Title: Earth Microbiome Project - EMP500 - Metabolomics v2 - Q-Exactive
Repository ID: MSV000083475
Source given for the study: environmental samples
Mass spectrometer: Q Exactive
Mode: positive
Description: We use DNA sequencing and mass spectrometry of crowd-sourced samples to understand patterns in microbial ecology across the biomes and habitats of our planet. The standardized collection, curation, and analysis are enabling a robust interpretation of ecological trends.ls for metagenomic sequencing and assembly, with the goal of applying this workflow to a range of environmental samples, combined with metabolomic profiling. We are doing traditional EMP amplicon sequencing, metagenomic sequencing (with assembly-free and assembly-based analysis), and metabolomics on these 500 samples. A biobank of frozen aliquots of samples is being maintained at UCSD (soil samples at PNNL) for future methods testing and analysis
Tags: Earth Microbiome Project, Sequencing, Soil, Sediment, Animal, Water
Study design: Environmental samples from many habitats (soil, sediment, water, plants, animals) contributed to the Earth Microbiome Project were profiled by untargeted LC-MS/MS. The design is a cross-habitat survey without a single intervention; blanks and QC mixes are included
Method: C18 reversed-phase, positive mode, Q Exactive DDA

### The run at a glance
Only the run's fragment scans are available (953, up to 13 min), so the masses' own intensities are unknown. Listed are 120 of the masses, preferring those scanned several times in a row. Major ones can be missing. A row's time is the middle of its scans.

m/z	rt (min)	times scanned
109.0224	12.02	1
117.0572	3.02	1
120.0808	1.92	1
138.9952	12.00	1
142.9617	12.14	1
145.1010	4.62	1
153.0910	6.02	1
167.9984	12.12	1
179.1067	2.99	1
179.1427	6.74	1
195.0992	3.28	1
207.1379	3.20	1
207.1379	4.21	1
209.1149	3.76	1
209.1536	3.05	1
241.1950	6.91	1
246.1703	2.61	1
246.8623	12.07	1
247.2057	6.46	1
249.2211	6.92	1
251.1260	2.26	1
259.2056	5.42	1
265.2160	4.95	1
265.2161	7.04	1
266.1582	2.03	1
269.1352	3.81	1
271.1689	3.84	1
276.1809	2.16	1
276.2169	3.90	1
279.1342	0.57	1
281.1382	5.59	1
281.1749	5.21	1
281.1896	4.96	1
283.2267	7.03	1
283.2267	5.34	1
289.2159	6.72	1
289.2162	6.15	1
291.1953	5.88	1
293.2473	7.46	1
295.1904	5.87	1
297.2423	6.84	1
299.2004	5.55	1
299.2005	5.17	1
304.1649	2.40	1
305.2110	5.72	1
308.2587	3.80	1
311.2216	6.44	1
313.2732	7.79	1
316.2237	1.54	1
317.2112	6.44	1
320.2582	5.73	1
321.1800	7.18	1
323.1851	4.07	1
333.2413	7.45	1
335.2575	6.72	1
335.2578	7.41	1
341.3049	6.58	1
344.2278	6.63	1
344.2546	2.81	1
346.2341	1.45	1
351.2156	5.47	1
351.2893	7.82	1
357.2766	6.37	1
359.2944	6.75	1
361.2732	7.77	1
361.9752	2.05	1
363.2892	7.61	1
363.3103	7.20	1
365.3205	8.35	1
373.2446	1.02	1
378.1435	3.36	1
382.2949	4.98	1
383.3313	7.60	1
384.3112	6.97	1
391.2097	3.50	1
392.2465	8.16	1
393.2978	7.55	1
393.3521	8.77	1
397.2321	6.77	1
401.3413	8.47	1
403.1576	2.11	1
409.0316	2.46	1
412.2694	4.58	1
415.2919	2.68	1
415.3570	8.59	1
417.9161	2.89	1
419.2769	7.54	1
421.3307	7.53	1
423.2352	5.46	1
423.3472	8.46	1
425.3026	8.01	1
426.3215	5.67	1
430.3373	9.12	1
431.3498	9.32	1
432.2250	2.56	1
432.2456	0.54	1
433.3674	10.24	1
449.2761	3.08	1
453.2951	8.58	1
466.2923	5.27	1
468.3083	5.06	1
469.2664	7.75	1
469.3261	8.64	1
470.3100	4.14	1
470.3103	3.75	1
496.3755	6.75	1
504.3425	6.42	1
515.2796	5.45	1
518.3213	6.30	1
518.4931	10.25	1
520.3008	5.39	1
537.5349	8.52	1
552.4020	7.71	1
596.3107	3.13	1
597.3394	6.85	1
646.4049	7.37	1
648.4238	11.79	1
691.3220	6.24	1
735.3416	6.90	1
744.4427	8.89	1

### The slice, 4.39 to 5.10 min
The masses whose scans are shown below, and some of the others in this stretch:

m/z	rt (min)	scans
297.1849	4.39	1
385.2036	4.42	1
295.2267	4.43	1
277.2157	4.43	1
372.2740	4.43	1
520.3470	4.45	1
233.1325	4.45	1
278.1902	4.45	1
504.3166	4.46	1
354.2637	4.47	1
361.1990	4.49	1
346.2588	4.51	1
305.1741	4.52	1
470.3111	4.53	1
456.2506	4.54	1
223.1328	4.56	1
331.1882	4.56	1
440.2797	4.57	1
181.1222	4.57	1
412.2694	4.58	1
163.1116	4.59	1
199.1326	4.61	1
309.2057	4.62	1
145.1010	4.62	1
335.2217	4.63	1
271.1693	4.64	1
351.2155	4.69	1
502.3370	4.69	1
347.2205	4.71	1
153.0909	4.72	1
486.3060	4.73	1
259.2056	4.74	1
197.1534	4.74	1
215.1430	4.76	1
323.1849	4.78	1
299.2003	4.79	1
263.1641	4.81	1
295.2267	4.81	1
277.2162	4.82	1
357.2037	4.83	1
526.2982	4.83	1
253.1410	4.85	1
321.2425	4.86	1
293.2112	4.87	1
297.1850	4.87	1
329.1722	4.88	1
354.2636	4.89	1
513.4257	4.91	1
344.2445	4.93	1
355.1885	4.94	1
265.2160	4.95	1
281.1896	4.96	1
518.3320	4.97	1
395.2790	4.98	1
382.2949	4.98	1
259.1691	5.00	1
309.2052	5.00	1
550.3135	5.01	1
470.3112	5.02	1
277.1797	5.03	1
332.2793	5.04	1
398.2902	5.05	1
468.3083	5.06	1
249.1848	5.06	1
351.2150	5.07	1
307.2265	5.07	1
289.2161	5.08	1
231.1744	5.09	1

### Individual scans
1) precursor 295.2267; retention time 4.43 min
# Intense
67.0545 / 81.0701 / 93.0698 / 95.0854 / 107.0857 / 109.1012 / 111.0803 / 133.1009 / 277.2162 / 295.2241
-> Tentative: FA 18:3;O (C18H30O3, [M+H]+). Only the carbons, unsaturation and extra oxygens of the chain are known. Belongs to fatty acid.
Assigned peaks: 67.0545 = C5H7+; 81.0701 = C6H9+; 93.0698 = C7H9+; 95.0854 = C7H11+; 107.0857 = C8H11+; 109.1012 = C8H13+; 133.1009 = C10H13+; 277.2162 = C18H29O2+ (loss of H2O); 295.2241 = C18H31O3+ precursor

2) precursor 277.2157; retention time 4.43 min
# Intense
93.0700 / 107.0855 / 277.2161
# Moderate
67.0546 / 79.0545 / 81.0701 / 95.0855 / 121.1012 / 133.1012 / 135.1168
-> Ion formula C18H29O2+; adduct and structure open. (p = 1.00).
Assigned peaks: 67.0546 = C5H7+; 79.0545 = C6H7+; 81.0701 = C6H9+; 93.0700 = C7H9+; 95.0855 = C7H11+; 107.0855 = C8H11+; 121.1012 = C9H13+; 133.1012 = C10H13+; 135.1168 = C10H15+; 277.2161 = C18H29O2+ precursor

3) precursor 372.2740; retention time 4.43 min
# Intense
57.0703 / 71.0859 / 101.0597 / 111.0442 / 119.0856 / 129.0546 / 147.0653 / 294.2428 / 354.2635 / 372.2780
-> Likely formula C20H37NO5 ([M+H]+, ion C20H38NO5+). (p = 0.70).
Assigned peaks: 57.0703 = C4H9+; 71.0859 = C5H11+; 101.0597 = C5H9O2+; 111.0442 = C6H7O2+; 119.0856 = C9H11+; 129.0546 = C6H9O3+; 147.0653 = C6H11O4+; 294.2428 = C18H32NO2+ (loss of C2H6O3); 354.2635 = C20H36NO4+ (loss of H2O); 372.2780 = C20H38NO5+ precursor

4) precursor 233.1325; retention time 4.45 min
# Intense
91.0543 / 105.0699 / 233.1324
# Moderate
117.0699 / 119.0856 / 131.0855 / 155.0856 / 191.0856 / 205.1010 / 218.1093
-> Ion formula C18H17+; adduct and structure open. (p = 1.00).
Assigned peaks: 91.0543 = C7H7+; 105.0699 = C8H9+; 117.0699 = C9H9+; 119.0856 = C9H11+; 131.0855 = C10H11+; 155.0856 = C12H11+ (loss of C6H6); 191.0856 = C15H11+ (loss of C3H6); 205.1010 = C16H13+ (loss of C2H4); 218.1093 = C17H14+•; 233.1324 = C18H17+ precursor

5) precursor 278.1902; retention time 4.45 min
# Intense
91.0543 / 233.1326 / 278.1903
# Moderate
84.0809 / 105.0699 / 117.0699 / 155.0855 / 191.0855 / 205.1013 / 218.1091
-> [M+H]+ of Amitriptyline (C20H23N); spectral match. CN(C)CCC=C1c2ccccc2CCc2ccccc21. Belongs to Benzenoids / Dibenzocycloheptenes.
Assigned peaks: 84.0809 = C5H10N+; 91.0543 = C7H7+ benzyl/tropylium; 105.0699 = C8H9+; 117.0699 = C9H9+; 155.0855 = C12H11+; 191.0855 = C15H11+ (loss of C5H13N); 205.1013 = C16H13+ (piece *C=C1c2ccccc2CCc2ccccc21); 218.1091 = C17H14+•; 233.1326 = C18H17+ (loss of C2H7N); 278.1903 = C20H24N+ precursor

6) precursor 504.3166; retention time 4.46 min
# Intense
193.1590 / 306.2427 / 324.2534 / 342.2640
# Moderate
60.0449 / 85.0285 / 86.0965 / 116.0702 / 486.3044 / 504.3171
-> Ion formula C25H46NO9+; adduct and structure open. (p = 0.97).
Assigned peaks: 60.0449 = C2H6NO+; 85.0285 = C4H5O2+; 86.0965 = C5H12N+; 116.0702 = C5H10NO2+; 193.1590 = C13H21O+; 306.2427 = C19H32NO2+; 324.2534 = C19H34NO3+; 342.2640 = C19H36NO4+; 504.3171 = C25H46NO9+ precursor

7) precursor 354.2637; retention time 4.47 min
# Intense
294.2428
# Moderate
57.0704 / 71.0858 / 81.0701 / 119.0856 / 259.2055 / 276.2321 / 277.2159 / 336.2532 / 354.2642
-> Appears at about the same time as scan 3, and together they fit one molecule, C20H37NO5, as [M+H]+ there and [M+H-H2O]+ here. The ion is then C20H36NO4+.
Assigned peaks: 57.0704 = C4H9+; 71.0858 = C5H11+; 81.0701 = C6H9+; 119.0856 = C9H11+; 259.2055 = C18H27O+; 276.2321 = C18H30NO+ (loss of C2H6O3); 277.2159 = C18H29O2+ (loss of C2H7NO2); 294.2428 = C18H32NO2+ (loss of C2H4O2); 336.2532 = C20H34NO3+ (loss of H2O); 354.2642 = C20H36NO4+ precursor

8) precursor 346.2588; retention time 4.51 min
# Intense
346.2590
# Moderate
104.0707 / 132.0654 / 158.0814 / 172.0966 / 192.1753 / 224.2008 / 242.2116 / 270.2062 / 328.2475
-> Likely formula C18H35NO5 ([M+H]+, ion C18H36NO5+). (p = 0.82).
Assigned peaks: 104.0707 = C4H10NO2+; 132.0654 = C5H10NO3+; 158.0814 = C7H12NO3+; 172.0966 = C8H14NO3+; 224.2008 = C14H26NO+; 242.2116 = C14H28NO2+; 270.2062 = C15H28NO3+ (loss of C3H8O2); 328.2475 = C18H34NO4+ (loss of H2O); 346.2590 = C18H36NO5+ precursor
Structure candidates for C18H35NO5 [M+H]+, most likely first: OCC1C(O)C(O)C(O)CN1CCCCCCOC1CCCCC1: 0.05; OCCCC(O)CCCCCC=CCCC1NC(CO)C(O)C1O (in silico): 0.04; OCCCCC(O)CCCCC=CCCC1NC(CO)C(O)C1O (in silico): 0.03; not listed: 0.88

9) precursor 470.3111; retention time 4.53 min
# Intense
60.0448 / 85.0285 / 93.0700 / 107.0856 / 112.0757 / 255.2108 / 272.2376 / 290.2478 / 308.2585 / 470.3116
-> Ion formula C25H44NO7+; adduct and structure open. (p = 0.98).
Assigned peaks: 60.0448 = C2H6NO+; 85.0285 = C4H5O2+; 93.0700 = C7H9+; 107.0856 = C8H11+; 112.0757 = C6H10NO+; 255.2108 = C19H27+; 272.2376 = C19H30N+; 290.2478 = C19H32NO+; 308.2585 = C19H34NO2+; 470.3116 = C25H44NO7+ precursor

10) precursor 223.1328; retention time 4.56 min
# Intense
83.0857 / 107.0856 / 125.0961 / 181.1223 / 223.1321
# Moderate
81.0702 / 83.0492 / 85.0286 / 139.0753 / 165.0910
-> Ion formula C13H19O3+; adduct and structure open. (p = 1.00).
Assigned peaks: 81.0702 = C6H9+; 83.0492 = C5H7O+; 83.0857 = C6H11+; 85.0286 = C4H5O2+; 107.0856 = C8H11+; 125.0961 = C8H13O+ (loss of C5H6O2); 139.0753 = C8H11O2+ (loss of C5H8O); 165.0910 = C10H13O2+ (loss of C3H6O); 181.1223 = C11H17O2+ (loss of C2H2O); 223.1321 = C13H19O3+ precursor

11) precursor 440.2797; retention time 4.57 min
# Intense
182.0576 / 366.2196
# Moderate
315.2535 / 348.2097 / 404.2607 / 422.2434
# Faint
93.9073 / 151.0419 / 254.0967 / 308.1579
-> Tentative formulas, best first: C27H38NO4+, score 0.76. Top candidate: [M+H]+ of C27H37NO4. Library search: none.

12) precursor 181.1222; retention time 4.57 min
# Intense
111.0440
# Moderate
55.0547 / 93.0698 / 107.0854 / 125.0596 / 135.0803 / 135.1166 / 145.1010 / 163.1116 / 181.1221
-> Ion formula C11H17O2+; adduct and structure open. (p = 1.00).
Assigned peaks: 55.0547 = C4H7+; 93.0698 = C7H9+ (loss of C4H8O2); 107.0854 = C8H11+ (loss of C3H6O2); 111.0440 = C6H7O2+ (loss of C5H10); 125.0596 = C7H9O2+ (loss of C4H8); 135.0803 = C9H11O+ (loss of C2H6O); 135.1166 = C10H15+ (loss of CH2O2); 145.1010 = C11H13+ (loss of 2 H2O); 163.1116 = C11H15O+ (loss of H2O); 181.1221 = C11H17O2+ precursor

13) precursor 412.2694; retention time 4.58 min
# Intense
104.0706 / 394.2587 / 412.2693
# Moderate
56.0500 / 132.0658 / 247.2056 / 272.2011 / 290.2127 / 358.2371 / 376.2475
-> Likely formula C22H37NO6 ([M+H]+, ion C22H38NO6+). (p = 0.70).
Assigned peaks: 56.0500 = C3H6N+; 104.0706 = C4H10NO2+; 132.0658 = C5H10NO3+; 247.2056 = C17H27O+; 358.2371 = C22H32NO3+ (loss of 3 H2O); 376.2475 = C22H34NO4+ (loss of 2 H2O); 394.2587 = C22H36NO5+ (loss of H2O); 412.2693 = C22H38NO6+ precursor

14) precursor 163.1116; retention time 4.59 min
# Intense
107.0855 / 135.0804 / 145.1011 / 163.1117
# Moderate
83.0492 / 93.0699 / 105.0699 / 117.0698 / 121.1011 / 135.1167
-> Ion formula C11H15O+; adduct and structure open. (p = 1.00).
Assigned peaks: 83.0492 = C5H7O+ (loss of C6H8); 93.0699 = C7H9+ (loss of C4H6O); 105.0699 = C8H9+ (loss of C3H6O); 107.0855 = C8H11+ (loss of C3H4O); 117.0698 = C9H9+ (loss of C2H6O); 121.1011 = C9H13+ (loss of C2H2O); 135.0804 = C9H11O+ (loss of C2H4); 135.1167 = C10H15+ (loss of CO); 145.1011 = C11H13+ (loss of H2O); 163.1117 = C11H15O+ precursor

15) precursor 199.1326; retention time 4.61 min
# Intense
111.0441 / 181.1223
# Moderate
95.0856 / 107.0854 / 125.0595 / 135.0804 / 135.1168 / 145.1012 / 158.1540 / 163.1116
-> Ion formula C11H19O3+; adduct and structure open. (p = 1.00).
Assigned peaks: 95.0856 = C7H11+; 107.0854 = C8H11+ (loss of C3H8O3); 111.0441 = C6H7O2+ (loss of C5H12O); 125.0595 = C7H9O2+ (loss of C4H10O); 135.0804 = C9H11O+; 135.1168 = C10H15+ (loss of CH2O2 + H2O); 145.1012 = C11H13+ (loss of 3 H2O); 163.1116 = C11H15O+ (loss of 2 H2O); 181.1223 = C11H17O2+ (loss of H2O)

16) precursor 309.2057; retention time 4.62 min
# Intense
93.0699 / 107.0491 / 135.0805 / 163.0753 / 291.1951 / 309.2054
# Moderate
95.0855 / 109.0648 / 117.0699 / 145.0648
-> Ion formula C18H29O4+; adduct and structure open. (p = 1.00).
Assigned peaks: 93.0699 = C7H9+; 95.0855 = C7H11+; 107.0491 = C7H7O+; 109.0648 = C7H9O+; 117.0699 = C9H9+; 135.0805 = C9H11O+; 145.0648 = C10H9O+; 163.0753 = C10H11O2+; 291.1951 = C18H27O3+ (loss of H2O); 309.2054 = C18H29O4+ precursor

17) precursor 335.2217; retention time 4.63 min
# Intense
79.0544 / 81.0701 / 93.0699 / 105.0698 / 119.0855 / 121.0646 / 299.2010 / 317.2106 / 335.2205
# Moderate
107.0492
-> Ion formula C20H31O4+; adduct and structure open. (p = 1.00).
Assigned peaks: 79.0544 = C6H7+; 81.0701 = C6H9+; 93.0699 = C7H9+; 105.0698 = C8H9+; 107.0492 = C7H7O+; 119.0855 = C9H11+; 121.0646 = C8H9O+; 299.2010 = C20H27O2+ (loss of 2 H2O); 317.2106 = C20H29O3+ (loss of H2O); 335.2205 = C20H31O4+ precursor

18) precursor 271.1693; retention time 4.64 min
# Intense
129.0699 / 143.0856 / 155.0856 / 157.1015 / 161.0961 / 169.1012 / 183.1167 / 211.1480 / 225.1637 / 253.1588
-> Ion formula C18H23O2+; adduct and structure open. (p = 1.00).
Assigned peaks: 129.0699 = C10H9+; 143.0856 = C11H11+; 155.0856 = C12H11+; 157.1015 = C12H13+; 161.0961 = C11H13O+; 169.1012 = C13H13+; 183.1167 = C14H15+ (loss of C4H8O2); 211.1480 = C16H19+ (loss of C2H4O2); 225.1637 = C17H21+ (loss of CH2O2); 253.1588 = C18H21O+ (loss of H2O)

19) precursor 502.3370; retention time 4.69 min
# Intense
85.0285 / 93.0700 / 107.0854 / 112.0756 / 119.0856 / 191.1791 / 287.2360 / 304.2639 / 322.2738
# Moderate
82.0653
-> Ion formula C26H48NO8+; adduct and structure open. (p = 0.98).
Assigned peaks: 82.0653 = C5H8N+; 85.0285 = C4H5O2+; 93.0700 = C7H9+; 107.0854 = C8H11+; 112.0756 = C6H10NO+; 119.0856 = C9H11+; 191.1791 = C14H23+; 304.2639 = C20H34NO+; 322.2738 = C20H36NO2+

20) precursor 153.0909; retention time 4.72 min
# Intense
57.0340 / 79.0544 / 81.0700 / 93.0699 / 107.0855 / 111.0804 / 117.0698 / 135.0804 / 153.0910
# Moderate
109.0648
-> Ion formula C9H13O2+; adduct and structure open. (p = 1.00).
Assigned peaks: 57.0340 = C3H5O+ (loss of C6H8O); 79.0544 = C6H7+ (loss of C3H6O2); 81.0700 = C6H9+ (loss of C3H4O2); 93.0699 = C7H9+ (loss of C2H4O2); 107.0855 = C8H11+ (loss of CH2O2); 109.0648 = C7H9O+ (loss of C2H4O); 111.0804 = C7H11O+ (loss of C2H2O); 117.0698 = C9H9+ (loss of 2 H2O); 135.0804 = C9H11O+ (loss of H2O); 153.0910 = C9H13O2+ precursor

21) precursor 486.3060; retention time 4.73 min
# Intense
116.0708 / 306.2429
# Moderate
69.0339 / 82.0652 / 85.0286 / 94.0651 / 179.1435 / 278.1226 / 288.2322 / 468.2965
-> Likely formula C25H43NO8 ([M+H]+, ion C25H44NO8+). (p = 0.70).
Assigned peaks: 69.0339 = C4H5O+; 82.0652 = C5H8N+; 85.0286 = C4H5O2+; 94.0651 = C6H8N+; 116.0708 = C5H10NO2+; 179.1435 = C12H19O+; 278.1226 = C11H20NO7+; 288.2322 = C19H30NO+; 306.2429 = C19H32NO2+; 468.2965 = C25H42NO7+ (loss of H2O)

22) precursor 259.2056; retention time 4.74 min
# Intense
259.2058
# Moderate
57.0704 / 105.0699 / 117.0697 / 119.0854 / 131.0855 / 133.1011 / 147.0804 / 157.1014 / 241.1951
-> Ion formula C18H27O+; adduct and structure open. (p = 1.00).
Assigned peaks: 57.0704 = C4H9+; 105.0699 = C8H9+; 117.0697 = C9H9+; 119.0854 = C9H11+; 131.0855 = C10H11+; 133.1011 = C10H13+; 147.0804 = C10H11O+; 157.1014 = C12H13+; 241.1951 = C18H25+ (loss of H2O); 259.2058 = C18H27O+ precursor

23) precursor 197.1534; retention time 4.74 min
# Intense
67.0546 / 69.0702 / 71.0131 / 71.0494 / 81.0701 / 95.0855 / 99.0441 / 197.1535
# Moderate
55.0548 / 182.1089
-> Ion formula C12H21O2+; adduct and structure open. (p = 0.99).
Assigned peaks: 55.0548 = C4H7+; 67.0546 = C5H7+; 69.0702 = C5H9+; 71.0131 = C3H3O2+; 71.0494 = C4H7O+; 81.0701 = C6H9+; 95.0855 = C7H11+; 99.0441 = C5H7O2+ (loss of C7H14); 197.1535 = C12H21O2+ precursor

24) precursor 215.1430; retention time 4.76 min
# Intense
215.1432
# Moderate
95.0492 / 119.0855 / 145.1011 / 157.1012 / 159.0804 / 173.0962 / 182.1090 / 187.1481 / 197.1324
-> Ion formula C15H19O+; adduct and structure open. (p = 1.00).
Assigned peaks: 95.0492 = C6H7O+; 119.0855 = C9H11+ (loss of C6H8O); 145.1011 = C11H13+ (loss of C4H6O); 157.1012 = C12H13+ (loss of C3H6O); 159.0804 = C11H11O+ (loss of C4H8); 173.0962 = C12H13O+ (loss of C3H6); 182.1090 = C14H14+•; 187.1481 = C14H19+ (loss of CO); 197.1324 = C15H17+ (loss of H2O); 215.1432 = C15H19O+ precursor

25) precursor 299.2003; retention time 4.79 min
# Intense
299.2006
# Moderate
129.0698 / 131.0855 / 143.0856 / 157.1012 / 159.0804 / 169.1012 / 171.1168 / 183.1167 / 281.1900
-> Ion formula C20H27O2+; adduct and structure open. (p = 1.00).
Assigned peaks: 129.0698 = C10H9+; 131.0855 = C10H11+; 143.0856 = C11H11+; 157.1012 = C12H13+; 159.0804 = C11H11O+; 169.1012 = C13H13+; 171.1168 = C13H15+; 183.1167 = C14H15+; 281.1900 = C20H25O+ (loss of H2O); 299.2006 = C20H27O2+ precursor

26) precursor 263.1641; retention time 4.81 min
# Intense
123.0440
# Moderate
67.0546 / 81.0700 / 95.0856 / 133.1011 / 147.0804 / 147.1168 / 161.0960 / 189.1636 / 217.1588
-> Ion formula C16H23O3+; adduct and structure open. (p = 0.99).
Assigned peaks: 67.0546 = C5H7+; 81.0700 = C6H9+; 95.0856 = C7H11+; 123.0440 = C7H7O2+; 133.1011 = C10H13+; 147.0804 = C10H11O+; 147.1168 = C11H15+; 161.0960 = C11H13O+; 189.1636 = C14H21+ (loss of C2H2O3); 217.1588 = C15H21O+ (loss of CH2O2)

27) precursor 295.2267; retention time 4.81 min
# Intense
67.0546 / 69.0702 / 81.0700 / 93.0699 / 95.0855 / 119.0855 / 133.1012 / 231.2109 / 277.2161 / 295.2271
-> Ion formula C18H31O3+; adduct and structure open. (p = 1.00).
Assigned peaks: 67.0546 = C5H7+; 69.0702 = C5H9+; 81.0700 = C6H9+; 93.0699 = C7H9+; 95.0855 = C7H11+; 119.0855 = C9H11+; 133.1012 = C10H13+; 231.2109 = C17H27+ (loss of CH2O2 + H2O); 277.2161 = C18H29O2+ (loss of H2O); 295.2271 = C18H31O3+ precursor

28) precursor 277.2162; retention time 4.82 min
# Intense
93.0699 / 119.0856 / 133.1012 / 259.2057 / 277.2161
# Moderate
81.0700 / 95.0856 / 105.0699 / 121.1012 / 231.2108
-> Ion formula C18H29O2+; adduct and structure open. (p = 1.00).
Assigned peaks: 81.0700 = C6H9+; 93.0699 = C7H9+; 95.0856 = C7H11+; 105.0699 = C8H9+; 119.0856 = C9H11+; 121.1012 = C9H13+; 133.1012 = C10H13+; 231.2108 = C17H27+ (loss of CH2O2); 259.2057 = C18H27O+ (loss of H2O); 277.2161 = C18H29O2+ precursor

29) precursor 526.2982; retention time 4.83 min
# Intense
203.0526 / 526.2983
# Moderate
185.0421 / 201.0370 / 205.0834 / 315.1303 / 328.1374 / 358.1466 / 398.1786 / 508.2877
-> Ion formula probably C25H45NNaO9+. (p = 0.84).
Assigned peaks: 185.0421 = C6H10NaO5+; 201.0370 = C6H10NaO6+; 203.0526 = C6H12NaO6+; 205.0834 = C10H14NaO3+; 315.1303 = C14H21NO7+•; 328.1374 = C13H23NNaO7+; 358.1466 = C14H25NNaO8+; 398.1786 = C17H29NNaO8+; 508.2877 = C25H43NNaO8+ (loss of H2O); 526.2983 = C25H45NNaO9+ precursor

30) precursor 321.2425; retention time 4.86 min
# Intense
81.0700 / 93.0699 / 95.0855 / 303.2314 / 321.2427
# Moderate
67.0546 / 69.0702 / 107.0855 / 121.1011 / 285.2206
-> Likely formula C20H32O3 ([M+H]+, ion C20H33O3+). (p = 0.79).
Assigned peaks: 67.0546 = C5H7+; 69.0702 = C5H9+; 81.0700 = C6H9+; 93.0699 = C7H9+; 95.0855 = C7H11+; 107.0855 = C8H11+; 121.1011 = C9H13+; 285.2206 = C20H29O+ (loss of 2 H2O); 303.2314 = C20H31O2+ (loss of H2O); 321.2427 = C20H33O3+ precursor

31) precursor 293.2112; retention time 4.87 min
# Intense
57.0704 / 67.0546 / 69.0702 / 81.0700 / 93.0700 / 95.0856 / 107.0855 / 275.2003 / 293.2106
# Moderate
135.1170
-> Ion formula C18H29O3+; adduct and structure open. (p = 1.00).
Assigned peaks: 57.0704 = C4H9+; 67.0546 = C5H7+; 69.0702 = C5H9+; 81.0700 = C6H9+; 93.0700 = C7H9+; 95.0856 = C7H11+; 107.0855 = C8H11+; 135.1170 = C10H15+; 275.2003 = C18H27O2+ (loss of H2O); 293.2106 = C18H29O3+ precursor

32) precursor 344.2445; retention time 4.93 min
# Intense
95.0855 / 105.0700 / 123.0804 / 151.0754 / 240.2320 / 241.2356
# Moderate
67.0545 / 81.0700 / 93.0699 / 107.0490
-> By mass alone: 123.0804 C8H11O+, 107.0490 C7H7O+, 105.0700 C8H9+, 95.0855 C7H11+, 93.0699 C7H9+, 81.0700 C6H9+, 67.0545 C5H7+. Formula: undetermined. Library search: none.

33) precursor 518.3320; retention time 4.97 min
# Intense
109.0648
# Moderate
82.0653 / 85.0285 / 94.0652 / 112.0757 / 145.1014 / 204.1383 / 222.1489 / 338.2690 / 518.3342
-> Ion C26H48NO9+; neutral C26H47NO9, RDBE 4; structure open.
Assigned peaks: 82.0653 = C5H8N+; 85.0285 = C4H5O2+; 94.0652 = C6H8N+; 109.0648 = C7H9O+; 112.0757 = C6H10NO+; 145.1014 = C11H13+; 204.1383 = C13H18NO+; 222.1489 = C13H20NO2+; 338.2690 = C20H36NO3+; 518.3342 = C26H48NO9+ precursor

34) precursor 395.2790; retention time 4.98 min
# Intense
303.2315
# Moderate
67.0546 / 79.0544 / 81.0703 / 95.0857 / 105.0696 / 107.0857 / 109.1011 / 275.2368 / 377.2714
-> Ion formula C23H39O5+; adduct and structure open. (p = 0.99).
Assigned peaks: 67.0546 = C5H7+; 79.0544 = C6H7+; 81.0703 = C6H9+; 95.0857 = C7H11+; 105.0696 = C8H9+; 107.0857 = C8H11+; 109.1011 = C8H13+; 275.2368 = C19H31O+; 303.2315 = C20H31O2+ (loss of C3H8O3)

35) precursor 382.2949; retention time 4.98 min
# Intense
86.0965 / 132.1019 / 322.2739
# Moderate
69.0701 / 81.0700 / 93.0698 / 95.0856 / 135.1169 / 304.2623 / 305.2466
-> Ion formula C22H40NO4+; adduct and structure open. (p = 0.99).
Assigned peaks: 69.0701 = C5H9+; 81.0700 = C6H9+; 86.0965 = C5H12N+; 93.0698 = C7H9+; 95.0856 = C7H11+; 132.1019 = C6H14NO2+; 135.1169 = C10H15+; 305.2466 = C20H33O2+ (loss of C2H7NO2); 322.2739 = C20H36NO2+ (loss of C2H4O2)

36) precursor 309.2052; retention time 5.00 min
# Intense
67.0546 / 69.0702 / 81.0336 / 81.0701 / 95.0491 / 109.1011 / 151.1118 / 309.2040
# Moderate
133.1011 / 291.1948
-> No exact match. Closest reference: FA 18:3;O ([M+H]+ 295.2268), shifted by +13.9793 (+O -H2). Formula C18H28O4, [M+H]+. Probably CH2 oxidized to a carbonyl; the site is not known. The link is tentative.
Assigned peaks: 67.0546 = C5H7+; 69.0702 = C5H9+; 81.0336 = C5H5O+; 81.0701 = C6H9+; 95.0491 = C6H7O+; 109.1011 = C8H13+; 133.1011 = C10H13+; 151.1118 = C10H15O+; 291.1948 = C18H27O3+ (loss of H2O); 309.2040 = C18H29O4+ precursor

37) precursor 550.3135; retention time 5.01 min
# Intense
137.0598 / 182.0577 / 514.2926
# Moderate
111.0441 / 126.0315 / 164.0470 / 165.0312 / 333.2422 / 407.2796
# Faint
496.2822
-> Ion formula probably C26H49NO9P+. The call may need more than this one scan. (p = 0.73).
Assigned peaks: 111.0441 = C6H7O2+; 126.0315 = C2H9NO3P+; 137.0598 = C8H9O2+; 164.0470 = C5H11NO3P+; 165.0312 = C5H10O4P+; 182.0577 = C5H13NO4P+; 333.2422 = C21H33O3+; 407.2796 = C24H39O5+; 496.2822 = C26H43NO6P+ (loss of 3 H2O); 514.2926 = C26H45NO7P+ (loss of 2 H2O)

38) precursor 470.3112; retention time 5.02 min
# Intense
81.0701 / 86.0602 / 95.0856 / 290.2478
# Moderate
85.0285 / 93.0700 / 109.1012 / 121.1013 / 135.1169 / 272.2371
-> Ion formula C25H44NO7+; adduct and structure open. (p = 0.99).
Assigned peaks: 81.0701 = C6H9+; 85.0285 = C4H5O2+; 86.0602 = C4H8NO+; 93.0700 = C7H9+; 95.0856 = C7H11+; 109.1012 = C8H13+; 121.1013 = C9H13+; 135.1169 = C10H15+; 272.2371 = C19H30N+; 290.2478 = C19H32NO+

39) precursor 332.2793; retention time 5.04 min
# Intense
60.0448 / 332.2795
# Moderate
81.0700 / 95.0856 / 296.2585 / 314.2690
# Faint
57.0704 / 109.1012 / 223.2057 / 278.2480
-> Likely formula C18H37NO4 ([M+H]+, ion C18H38NO4+). (p = 0.93).
Assigned peaks: 57.0704 = C4H9+; 60.0448 = C2H6NO+; 81.0700 = C6H9+; 95.0856 = C7H11+; 109.1012 = C8H13+; 223.2057 = C15H27O+; 278.2480 = C18H32NO+ (loss of 3 H2O); 296.2585 = C18H34NO2+ (loss of 2 H2O); 314.2690 = C18H36NO3+ (loss of H2O); 332.2795 = C18H38NO4+ precursor
Structure candidates for C18H37NO4 [M+H]+, most likely first: OCC(O)CCCCCCCCCCC1CCC(O)C(CO)N1: 0.14; not listed: 0.86

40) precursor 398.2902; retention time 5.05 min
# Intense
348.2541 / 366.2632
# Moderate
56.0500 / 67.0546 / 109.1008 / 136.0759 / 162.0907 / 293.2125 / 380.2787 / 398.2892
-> Likely formula C22H39NO5 ([M+H]+, ion C22H40NO5+). (p = 0.72). Class: Fatty Acyls.
Assigned peaks: 56.0500 = C3H6N+; 67.0546 = C5H7+; 109.1008 = C8H13+; 136.0759 = C8H10NO+; 162.0907 = C10H12NO+; 348.2541 = C21H34NO3+; 366.2632 = C21H36NO4+ (loss of CH4O); 380.2787 = C22H38NO4+ (loss of H2O); 398.2892 = C22H40NO5+ precursor

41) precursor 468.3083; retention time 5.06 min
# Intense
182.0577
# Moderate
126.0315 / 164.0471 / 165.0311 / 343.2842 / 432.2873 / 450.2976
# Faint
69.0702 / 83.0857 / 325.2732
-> Ion formula C22H47NO7P+; adduct and structure open. (p = 0.94).
Assigned peaks: 126.0315 = C2H9NO3P+; 164.0471 = C5H11NO3P+; 165.0311 = C5H10O4P+; 182.0577 = C5H13NO4P+; 325.2732 = C20H37O3+; 343.2842 = C20H39O4+; 432.2873 = C22H43NO5P+ (loss of 2 H2O); 450.2976 = C22H45NO6P+ (loss of H2O)

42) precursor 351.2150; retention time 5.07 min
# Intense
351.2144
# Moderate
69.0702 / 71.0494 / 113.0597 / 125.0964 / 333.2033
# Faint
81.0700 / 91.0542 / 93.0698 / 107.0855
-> Ion formula C20H31O5+; adduct and structure open. (p = 1.00).
Assigned peaks: 69.0702 = C5H9+; 71.0494 = C4H7O+; 81.0700 = C6H9+; 91.0542 = C7H7+; 93.0698 = C7H9+; 107.0855 = C8H11+; 113.0597 = C6H9O2+; 125.0964 = C8H13O+; 351.2144 = C20H31O5+ precursor

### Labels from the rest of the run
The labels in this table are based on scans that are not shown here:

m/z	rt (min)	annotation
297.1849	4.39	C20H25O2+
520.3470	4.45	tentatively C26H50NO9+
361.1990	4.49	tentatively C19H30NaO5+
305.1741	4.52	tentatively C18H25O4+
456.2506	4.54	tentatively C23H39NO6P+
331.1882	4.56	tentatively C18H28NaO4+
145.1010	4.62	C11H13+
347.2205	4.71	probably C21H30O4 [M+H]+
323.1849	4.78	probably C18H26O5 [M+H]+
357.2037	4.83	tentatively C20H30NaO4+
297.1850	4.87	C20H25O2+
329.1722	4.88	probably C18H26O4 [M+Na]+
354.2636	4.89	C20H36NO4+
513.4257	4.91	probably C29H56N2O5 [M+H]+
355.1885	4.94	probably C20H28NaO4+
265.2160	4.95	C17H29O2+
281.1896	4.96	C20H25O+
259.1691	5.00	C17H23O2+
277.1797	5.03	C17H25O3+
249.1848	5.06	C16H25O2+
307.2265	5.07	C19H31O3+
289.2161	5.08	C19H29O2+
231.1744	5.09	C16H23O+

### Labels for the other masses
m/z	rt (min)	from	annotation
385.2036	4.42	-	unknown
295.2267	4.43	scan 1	tentatively FA 18:3;O or an isomer, C18H30O3 [M+H]+
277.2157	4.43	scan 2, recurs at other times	C18H29O2+ (perhaps background, or a peak's tail)
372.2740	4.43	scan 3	probably C20H37NO5 [M+H]+
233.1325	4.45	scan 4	C18H17+
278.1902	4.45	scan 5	putatively Amitriptyline, C20H23N [M+H]+
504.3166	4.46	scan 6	C25H46NO9+
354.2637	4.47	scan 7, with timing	probably [M+H-H2O]+ of the molecule that gives 372.2740 (C20H37NO5)
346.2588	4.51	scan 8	probably C18H35NO5 [M+H]+
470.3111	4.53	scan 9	C25H44NO7+
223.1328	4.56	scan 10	C13H19O3+
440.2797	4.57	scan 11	unknown
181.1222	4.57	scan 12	C11H17O2+
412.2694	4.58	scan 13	probably C22H37NO6 [M+H]+
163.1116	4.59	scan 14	C11H15O+
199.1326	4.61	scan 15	C11H19O3+
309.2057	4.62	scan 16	C18H29O4+
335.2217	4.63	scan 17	C20H31O4+
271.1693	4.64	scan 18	C18H23O2+
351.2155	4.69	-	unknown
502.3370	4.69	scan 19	C26H48NO8+
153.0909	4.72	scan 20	C9H13O2+
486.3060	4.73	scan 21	probably C25H43NO8 [M+H]+
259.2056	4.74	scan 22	C18H27O+
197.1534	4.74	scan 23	C12H21O2+
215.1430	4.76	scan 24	C15H19O+
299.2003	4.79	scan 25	C20H27O2+
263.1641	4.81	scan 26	C16H23O3+
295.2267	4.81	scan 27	C18H31O3+
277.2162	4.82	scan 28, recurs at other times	C18H29O2+ (perhaps background, or a peak's tail)
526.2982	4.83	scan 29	tentatively C25H45NNaO9+
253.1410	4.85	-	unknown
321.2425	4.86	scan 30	probably C20H32O3 [M+H]+
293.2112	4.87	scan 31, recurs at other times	C18H29O3+ (perhaps background, or a peak's tail)
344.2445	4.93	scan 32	unknown
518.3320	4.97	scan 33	C26H48NO9+
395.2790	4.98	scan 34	C23H39O5+
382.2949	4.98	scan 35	C22H40NO4+
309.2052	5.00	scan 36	probably C18H28O4 [M+H]+
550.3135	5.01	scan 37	tentatively C26H49NO9P+
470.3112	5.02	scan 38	C25H44NO7+
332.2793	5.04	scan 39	probably C18H37NO4 [M+H]+
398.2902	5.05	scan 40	probably C22H39NO5 [M+H]+
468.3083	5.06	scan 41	C22H47NO7P+
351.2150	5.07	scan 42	C20H31O5+

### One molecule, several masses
- At 4.43 min, 2 masses probably come from one molecule, C20H37NO5: 372.2740 [M+H]+ and 354.2637 [M+H-H2O]+.